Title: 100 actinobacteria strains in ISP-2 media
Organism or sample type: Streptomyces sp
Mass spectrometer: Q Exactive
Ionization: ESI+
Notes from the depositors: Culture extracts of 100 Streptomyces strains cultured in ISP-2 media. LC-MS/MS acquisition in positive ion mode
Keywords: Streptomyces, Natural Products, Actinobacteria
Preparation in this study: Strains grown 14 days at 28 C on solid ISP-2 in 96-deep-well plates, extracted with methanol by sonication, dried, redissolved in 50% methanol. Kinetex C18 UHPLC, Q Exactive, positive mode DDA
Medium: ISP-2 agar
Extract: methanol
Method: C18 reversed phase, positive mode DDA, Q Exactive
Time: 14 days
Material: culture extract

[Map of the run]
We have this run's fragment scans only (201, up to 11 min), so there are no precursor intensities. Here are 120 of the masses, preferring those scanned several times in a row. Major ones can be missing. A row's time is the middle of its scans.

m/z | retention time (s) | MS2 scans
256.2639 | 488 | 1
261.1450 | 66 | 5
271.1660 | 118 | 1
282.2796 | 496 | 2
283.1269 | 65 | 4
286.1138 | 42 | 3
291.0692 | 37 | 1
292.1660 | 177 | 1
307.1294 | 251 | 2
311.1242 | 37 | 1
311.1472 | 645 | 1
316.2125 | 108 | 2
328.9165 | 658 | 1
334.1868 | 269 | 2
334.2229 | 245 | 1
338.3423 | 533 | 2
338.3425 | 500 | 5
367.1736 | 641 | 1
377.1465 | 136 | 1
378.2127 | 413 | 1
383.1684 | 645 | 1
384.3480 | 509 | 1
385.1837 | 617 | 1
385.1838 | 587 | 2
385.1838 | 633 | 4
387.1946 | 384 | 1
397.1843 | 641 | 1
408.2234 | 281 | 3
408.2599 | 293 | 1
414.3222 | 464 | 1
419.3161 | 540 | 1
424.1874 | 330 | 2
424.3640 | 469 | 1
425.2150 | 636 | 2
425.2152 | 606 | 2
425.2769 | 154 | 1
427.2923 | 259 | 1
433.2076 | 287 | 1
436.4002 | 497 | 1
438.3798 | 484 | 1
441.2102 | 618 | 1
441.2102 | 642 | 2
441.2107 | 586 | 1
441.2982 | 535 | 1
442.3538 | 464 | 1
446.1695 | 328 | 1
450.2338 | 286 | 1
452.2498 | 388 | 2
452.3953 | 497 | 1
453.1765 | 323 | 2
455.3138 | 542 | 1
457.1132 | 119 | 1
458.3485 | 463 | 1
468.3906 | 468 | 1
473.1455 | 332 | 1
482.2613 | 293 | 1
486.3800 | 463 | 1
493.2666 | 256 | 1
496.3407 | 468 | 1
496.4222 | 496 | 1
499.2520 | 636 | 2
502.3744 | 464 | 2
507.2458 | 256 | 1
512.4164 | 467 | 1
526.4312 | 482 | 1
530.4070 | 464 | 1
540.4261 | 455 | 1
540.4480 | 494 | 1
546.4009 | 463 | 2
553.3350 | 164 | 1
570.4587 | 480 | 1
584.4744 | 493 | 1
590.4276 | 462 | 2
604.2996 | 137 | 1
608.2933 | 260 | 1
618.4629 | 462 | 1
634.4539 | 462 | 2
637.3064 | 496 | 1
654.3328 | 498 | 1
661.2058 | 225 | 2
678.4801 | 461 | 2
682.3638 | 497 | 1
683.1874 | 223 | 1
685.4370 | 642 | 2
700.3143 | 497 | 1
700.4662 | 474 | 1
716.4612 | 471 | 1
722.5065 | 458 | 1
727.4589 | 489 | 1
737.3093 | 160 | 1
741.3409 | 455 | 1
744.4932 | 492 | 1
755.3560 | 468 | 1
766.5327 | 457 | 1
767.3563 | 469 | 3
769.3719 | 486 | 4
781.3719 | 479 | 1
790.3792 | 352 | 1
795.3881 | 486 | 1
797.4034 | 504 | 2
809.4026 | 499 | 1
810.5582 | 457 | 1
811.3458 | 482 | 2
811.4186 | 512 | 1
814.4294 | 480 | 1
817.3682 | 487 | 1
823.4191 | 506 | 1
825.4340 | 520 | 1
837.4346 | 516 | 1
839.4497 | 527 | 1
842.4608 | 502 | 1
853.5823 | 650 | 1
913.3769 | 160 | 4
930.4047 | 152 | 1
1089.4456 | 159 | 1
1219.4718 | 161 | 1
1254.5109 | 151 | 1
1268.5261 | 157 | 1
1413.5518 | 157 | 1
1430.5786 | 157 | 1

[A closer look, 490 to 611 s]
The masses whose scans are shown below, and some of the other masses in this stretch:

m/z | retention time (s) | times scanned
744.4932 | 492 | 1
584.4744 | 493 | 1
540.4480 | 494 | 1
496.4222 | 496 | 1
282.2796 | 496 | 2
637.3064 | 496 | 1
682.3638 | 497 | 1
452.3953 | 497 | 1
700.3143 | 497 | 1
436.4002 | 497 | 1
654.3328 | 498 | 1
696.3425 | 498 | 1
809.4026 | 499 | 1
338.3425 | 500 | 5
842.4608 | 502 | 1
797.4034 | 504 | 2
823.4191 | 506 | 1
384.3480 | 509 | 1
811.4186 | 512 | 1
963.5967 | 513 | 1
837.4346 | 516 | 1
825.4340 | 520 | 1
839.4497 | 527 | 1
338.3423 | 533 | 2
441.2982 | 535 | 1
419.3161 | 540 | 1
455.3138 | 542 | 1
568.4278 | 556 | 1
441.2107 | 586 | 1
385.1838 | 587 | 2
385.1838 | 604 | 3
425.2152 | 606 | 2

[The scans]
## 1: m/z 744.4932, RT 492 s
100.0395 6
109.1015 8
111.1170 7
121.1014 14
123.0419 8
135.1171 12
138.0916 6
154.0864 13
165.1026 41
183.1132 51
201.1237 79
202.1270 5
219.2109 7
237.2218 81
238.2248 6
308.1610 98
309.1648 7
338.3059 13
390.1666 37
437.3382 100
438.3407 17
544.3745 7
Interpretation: Likely Nocardichelin A, CCCCCCCCCCCCCC=CC(=O)N(O)CCCCCNC(=O)CCC(=O)N(O)CCCCCNC(=O)C1COC(c2ccccc2O)=N1 or a close isomer (C40H65N5O8, [M+H]+).

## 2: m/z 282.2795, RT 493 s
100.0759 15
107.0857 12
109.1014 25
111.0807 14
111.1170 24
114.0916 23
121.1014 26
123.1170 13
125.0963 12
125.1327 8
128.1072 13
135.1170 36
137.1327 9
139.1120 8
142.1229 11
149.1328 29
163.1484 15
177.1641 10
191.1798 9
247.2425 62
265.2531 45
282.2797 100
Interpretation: Losses from the precursor: NH3 to 265.2531, H2O + NH3 to 247.2425. A weak lead: FA 18:1 amide, C18H35NO, [M+H]+.

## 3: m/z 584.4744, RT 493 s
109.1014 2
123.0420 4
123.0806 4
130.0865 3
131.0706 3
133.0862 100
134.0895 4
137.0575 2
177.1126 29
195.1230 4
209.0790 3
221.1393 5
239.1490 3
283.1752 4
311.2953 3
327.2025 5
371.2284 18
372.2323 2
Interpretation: Best ion formula, uncertain: C30H66NO9+. Class: Organooxygen compounds.
Chance of each structure for C30H62O9 [M+NH4]+:
CCCCCCCCCCCCCCOCCOCCOCCOCCOCCOCCOCCOCCO 47%
none of these 53%

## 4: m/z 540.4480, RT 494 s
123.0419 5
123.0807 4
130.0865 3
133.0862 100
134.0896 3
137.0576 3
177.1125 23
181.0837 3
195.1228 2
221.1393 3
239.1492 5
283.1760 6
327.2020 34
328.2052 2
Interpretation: [M+NH4]+ of C28H58O8; a weak lead is CCCCCCCCCCCCCCOCCOCCOCCOCCOCCOCCOCCO or something close to it. Class: Organooxygen compounds.

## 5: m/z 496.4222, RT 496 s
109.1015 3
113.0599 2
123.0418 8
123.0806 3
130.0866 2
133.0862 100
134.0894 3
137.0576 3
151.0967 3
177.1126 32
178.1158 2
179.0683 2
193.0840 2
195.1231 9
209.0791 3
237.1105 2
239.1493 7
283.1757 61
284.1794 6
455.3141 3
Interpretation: [M+NH4]+ of C26H54O7; a weak lead is 3,6,9,12,15,18-Hexaoxadotriacontan-1-ol, CCCCCCCCCCCCCCOCCOCCOCCOCCOCCOCCO or something close to it. Class: Organooxygen compounds.
Chance of each structure for C26H54O7 [M+NH4]+:
3,6,9,12,15,18-Hexaoxadotriacontan-1-ol, CCCCCCCCCCCCCCOCCOCCOCCOCCOCCOCCO 43%
CCCCCCCCCCCCC(C)OCCOCCOCCOCCOCCOCCO (in silico) 7%
none of these 50%

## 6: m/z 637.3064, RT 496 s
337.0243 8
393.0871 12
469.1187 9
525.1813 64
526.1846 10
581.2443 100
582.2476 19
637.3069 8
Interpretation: Losses from the precursor: C4H8 to 581.2443. Best ion formula, uncertain: C33H51O8P2+.
Chance of each structure for C33H50O8P2 [M+H]+:
CC(C)(C)c1ccc(OP2(=O)OCC3(CO2)COP(=O)(Oc2ccc(C(C)(C)C)cc2C(C)(C)C)OC3)c(C(C)(C)C)c1 47%
none of these 53%

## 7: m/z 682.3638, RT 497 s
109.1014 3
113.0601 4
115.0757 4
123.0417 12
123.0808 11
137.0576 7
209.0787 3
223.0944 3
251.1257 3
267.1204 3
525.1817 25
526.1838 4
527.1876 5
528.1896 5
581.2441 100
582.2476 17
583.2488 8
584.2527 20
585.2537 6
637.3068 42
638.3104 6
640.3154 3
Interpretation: Losses from the precursor: C2H7N to 637.3068.

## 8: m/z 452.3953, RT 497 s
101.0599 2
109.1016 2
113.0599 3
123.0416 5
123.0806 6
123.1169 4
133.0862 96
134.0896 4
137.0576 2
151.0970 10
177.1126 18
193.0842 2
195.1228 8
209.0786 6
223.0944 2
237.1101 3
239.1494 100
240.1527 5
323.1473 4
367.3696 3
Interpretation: Likely formula C24H50O6 ([M+NH4]+, ion C24H54NO6+). Class: Organooxygen compounds.

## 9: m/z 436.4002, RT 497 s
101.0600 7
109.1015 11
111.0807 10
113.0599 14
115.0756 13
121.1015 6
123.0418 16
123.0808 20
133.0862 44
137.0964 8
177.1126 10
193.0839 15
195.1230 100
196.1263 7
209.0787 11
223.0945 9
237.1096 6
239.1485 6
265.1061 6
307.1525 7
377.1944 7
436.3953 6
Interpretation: [M+NH4]+ of C24H50O5; a weak lead is 2-[2-[2-(2-hexadecoxyethoxy)ethoxy]ethoxy]ethanol, CCCCCCCCCCCCCCCCOCCOCCOCCOCCO or something close to it. Class: Organooxygen compounds.

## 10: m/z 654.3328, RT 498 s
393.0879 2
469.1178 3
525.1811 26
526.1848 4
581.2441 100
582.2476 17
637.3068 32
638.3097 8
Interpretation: Losses from the precursor: NH3 to 637.3068. Best ion formula, uncertain: C33H54NO8P2+. The call may need more than this one scan.
Chance of each structure for C33H50O8P2 [M+NH4]+:
CC(C)(C)c1ccc(OP2(=O)OCC3(CO2)COP(=O)(Oc2ccc(C(C)(C)C)cc2C(C)(C)C)OC3)c(C(C)(C)C)c1 25%
none of these 75%

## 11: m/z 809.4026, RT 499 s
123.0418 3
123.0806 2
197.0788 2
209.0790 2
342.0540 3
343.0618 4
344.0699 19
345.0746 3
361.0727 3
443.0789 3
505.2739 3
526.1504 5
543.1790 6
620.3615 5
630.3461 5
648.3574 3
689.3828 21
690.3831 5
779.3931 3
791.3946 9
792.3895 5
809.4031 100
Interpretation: Losses from the precursor: H2O to 791.3946, CH2O to 779.3931.

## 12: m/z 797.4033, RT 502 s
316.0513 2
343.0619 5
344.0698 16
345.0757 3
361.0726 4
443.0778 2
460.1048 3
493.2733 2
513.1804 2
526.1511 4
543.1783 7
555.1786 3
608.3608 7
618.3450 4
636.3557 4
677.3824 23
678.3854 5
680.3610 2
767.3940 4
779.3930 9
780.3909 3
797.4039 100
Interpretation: Losses from the precursor: H2O to 779.3930, CH2O to 767.3940.

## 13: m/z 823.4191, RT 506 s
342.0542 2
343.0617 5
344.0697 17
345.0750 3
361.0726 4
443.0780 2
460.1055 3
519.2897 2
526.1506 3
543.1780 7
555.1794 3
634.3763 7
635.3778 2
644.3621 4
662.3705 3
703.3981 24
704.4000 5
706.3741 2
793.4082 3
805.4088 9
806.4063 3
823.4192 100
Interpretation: Losses from the precursor: H2O to 805.4088, CH2O to 793.4082.

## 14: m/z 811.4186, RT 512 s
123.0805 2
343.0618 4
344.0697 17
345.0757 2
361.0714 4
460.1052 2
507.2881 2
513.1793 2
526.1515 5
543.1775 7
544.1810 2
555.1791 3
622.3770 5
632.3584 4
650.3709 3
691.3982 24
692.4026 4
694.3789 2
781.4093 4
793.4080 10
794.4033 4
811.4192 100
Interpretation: Losses from the precursor: H2O to 793.4080, CH2O to 781.4093.

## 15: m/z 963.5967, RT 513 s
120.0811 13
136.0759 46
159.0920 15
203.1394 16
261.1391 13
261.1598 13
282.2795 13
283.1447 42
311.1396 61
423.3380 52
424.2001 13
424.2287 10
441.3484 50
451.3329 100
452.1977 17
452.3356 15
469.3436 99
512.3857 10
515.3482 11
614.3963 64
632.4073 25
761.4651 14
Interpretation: Low-mass fragments fit 159.0920 C10H11N2+, 136.0759 C8H10NO+, 120.0811 C8H10N+.

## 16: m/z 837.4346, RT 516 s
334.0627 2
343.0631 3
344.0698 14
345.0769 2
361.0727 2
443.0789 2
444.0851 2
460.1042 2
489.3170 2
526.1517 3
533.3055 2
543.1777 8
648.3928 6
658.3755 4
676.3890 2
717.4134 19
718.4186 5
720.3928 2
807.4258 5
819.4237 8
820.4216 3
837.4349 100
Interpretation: Losses from the precursor: H2O to 819.4237, CH2O to 807.4258.

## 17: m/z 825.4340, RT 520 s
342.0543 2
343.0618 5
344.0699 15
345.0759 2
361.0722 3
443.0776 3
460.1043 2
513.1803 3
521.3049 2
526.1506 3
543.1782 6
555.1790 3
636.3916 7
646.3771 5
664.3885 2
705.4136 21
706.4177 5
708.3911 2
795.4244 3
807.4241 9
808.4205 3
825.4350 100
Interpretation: Losses from the precursor: H2O to 807.4241, CH2O to 795.4244.

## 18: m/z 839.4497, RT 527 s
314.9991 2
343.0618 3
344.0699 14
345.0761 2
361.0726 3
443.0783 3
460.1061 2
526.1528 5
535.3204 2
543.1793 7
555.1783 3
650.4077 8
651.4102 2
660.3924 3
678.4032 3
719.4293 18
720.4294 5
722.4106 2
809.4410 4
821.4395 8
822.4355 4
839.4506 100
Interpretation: Losses from the precursor: H2O to 821.4395, CH2O to 809.4410.

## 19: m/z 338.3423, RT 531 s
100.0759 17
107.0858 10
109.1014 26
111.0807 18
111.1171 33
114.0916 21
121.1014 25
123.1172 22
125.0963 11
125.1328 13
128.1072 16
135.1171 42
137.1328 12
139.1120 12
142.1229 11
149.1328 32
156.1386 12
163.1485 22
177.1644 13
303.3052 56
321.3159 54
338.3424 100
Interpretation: Losses from the precursor: NH3 to 321.3159, H2O + NH3 to 303.3052. Likely formula C22H43NO ([M+H]+, ion C22H44NO+).

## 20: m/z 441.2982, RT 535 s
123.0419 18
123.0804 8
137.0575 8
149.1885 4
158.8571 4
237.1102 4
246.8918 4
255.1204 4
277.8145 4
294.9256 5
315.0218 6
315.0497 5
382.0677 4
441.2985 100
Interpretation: Best ion formula, uncertain: C26H42NaO4+. A better scan would help confirm this.

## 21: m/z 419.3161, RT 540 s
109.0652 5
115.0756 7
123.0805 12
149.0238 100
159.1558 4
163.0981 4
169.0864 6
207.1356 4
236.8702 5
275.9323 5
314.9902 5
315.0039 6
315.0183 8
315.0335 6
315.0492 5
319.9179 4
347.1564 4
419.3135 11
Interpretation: Best ion formula, uncertain: C26H43O4+.

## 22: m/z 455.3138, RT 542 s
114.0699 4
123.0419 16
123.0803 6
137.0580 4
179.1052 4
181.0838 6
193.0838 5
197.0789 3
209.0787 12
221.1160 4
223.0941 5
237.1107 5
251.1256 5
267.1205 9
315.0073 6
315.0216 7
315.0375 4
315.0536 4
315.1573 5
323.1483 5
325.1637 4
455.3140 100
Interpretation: Best ion formula, uncertain: C27H44NaO4+.
Chance of each structure for C27H44O4 [M+Na]+:
O=C(O)CCCCCCCCCCCCCCCCCCCOC(=O)c1ccccc1 (in silico) 9%
2-octadecanoyloxy-3-phenylpropanoic acid, CCCCCCCCCCCCCCCCCC(=O)OC(Cc1ccccc1)C(=O)O 4%
none of these 87%

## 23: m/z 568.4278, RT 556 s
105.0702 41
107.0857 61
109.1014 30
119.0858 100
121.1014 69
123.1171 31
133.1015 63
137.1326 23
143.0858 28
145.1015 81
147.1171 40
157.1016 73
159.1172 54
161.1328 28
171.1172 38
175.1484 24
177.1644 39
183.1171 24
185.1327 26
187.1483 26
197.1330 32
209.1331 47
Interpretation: Low-mass fragments fit 157.1016 C12H13+, 145.1015 C11H13+, 133.1015 C10H13+, 121.1014 C9H13+, 119.0858 C9H11+. Candidate ion formulas, none certain: C36H59NO2P+, score 0.14.

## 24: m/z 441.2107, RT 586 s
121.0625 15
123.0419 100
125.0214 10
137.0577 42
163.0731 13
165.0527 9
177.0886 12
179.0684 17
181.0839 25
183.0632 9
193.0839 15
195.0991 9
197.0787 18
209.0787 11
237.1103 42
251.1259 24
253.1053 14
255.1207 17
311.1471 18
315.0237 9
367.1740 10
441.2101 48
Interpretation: Likely formula C20H34O9 ([M+Na]+, ion C20H34NaO9+).

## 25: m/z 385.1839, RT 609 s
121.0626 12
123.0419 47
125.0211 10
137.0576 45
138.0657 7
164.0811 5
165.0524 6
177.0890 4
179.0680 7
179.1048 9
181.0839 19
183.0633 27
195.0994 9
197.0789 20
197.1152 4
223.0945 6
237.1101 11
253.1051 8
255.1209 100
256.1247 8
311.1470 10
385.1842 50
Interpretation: Best ion formula, uncertain: C17H30NaO8+.

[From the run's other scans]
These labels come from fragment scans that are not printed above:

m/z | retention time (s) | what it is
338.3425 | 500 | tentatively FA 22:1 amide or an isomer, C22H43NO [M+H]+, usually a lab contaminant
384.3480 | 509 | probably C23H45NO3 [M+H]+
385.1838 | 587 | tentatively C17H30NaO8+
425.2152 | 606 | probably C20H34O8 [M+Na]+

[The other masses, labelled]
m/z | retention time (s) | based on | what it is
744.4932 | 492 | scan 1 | likely Nocardichelin A or an isomer, C40H65N5O8 [M+H]+
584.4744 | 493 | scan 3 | tentatively C30H66NO9+
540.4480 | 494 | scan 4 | tentatively CCCCCCCCCCCCCCOCCOCCOCCOCCOCCOCCOCCO or an isomer, C28H58O8 [M+NH4]+, usually a lab contaminant
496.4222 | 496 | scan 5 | tentatively 3,6,9,12,15,18-Hexaoxadotriacontan-1-ol or an isomer, C26H54O7 [M+NH4]+, usually a lab contaminant
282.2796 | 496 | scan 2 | tentatively FA 18:1 amide, C18H35NO [M+H]+, usually a lab contaminant
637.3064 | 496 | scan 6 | tentatively C33H51O8P2+
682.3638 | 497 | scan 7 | unassigned
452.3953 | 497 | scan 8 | probably C24H50O6 [M+NH4]+
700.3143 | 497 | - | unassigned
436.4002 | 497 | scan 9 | tentatively 2-[2-[2-(2-hexadecoxyethoxy)ethoxy]ethoxy]ethanol or an isomer, C24H50O5 [M+NH4]+, usually a lab contaminant
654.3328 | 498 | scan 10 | tentatively C33H54NO8P2+
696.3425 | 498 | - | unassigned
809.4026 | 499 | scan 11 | unassigned
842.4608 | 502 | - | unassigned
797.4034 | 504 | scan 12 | unassigned
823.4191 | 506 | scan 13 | unassigned
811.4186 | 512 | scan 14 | unassigned
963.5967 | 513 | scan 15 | unassigned
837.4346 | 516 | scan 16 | unassigned
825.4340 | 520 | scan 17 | unassigned
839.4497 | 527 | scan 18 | unassigned
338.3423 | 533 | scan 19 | probably C22H43NO [M+H]+
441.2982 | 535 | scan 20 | tentatively C26H42NaO4+
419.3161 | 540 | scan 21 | tentatively C26H43O4+
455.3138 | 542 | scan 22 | tentatively C27H44NaO4+
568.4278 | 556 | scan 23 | unassigned
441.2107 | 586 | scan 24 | probably C20H34O9 [M+Na]+
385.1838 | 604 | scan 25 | tentatively C17H30NaO8+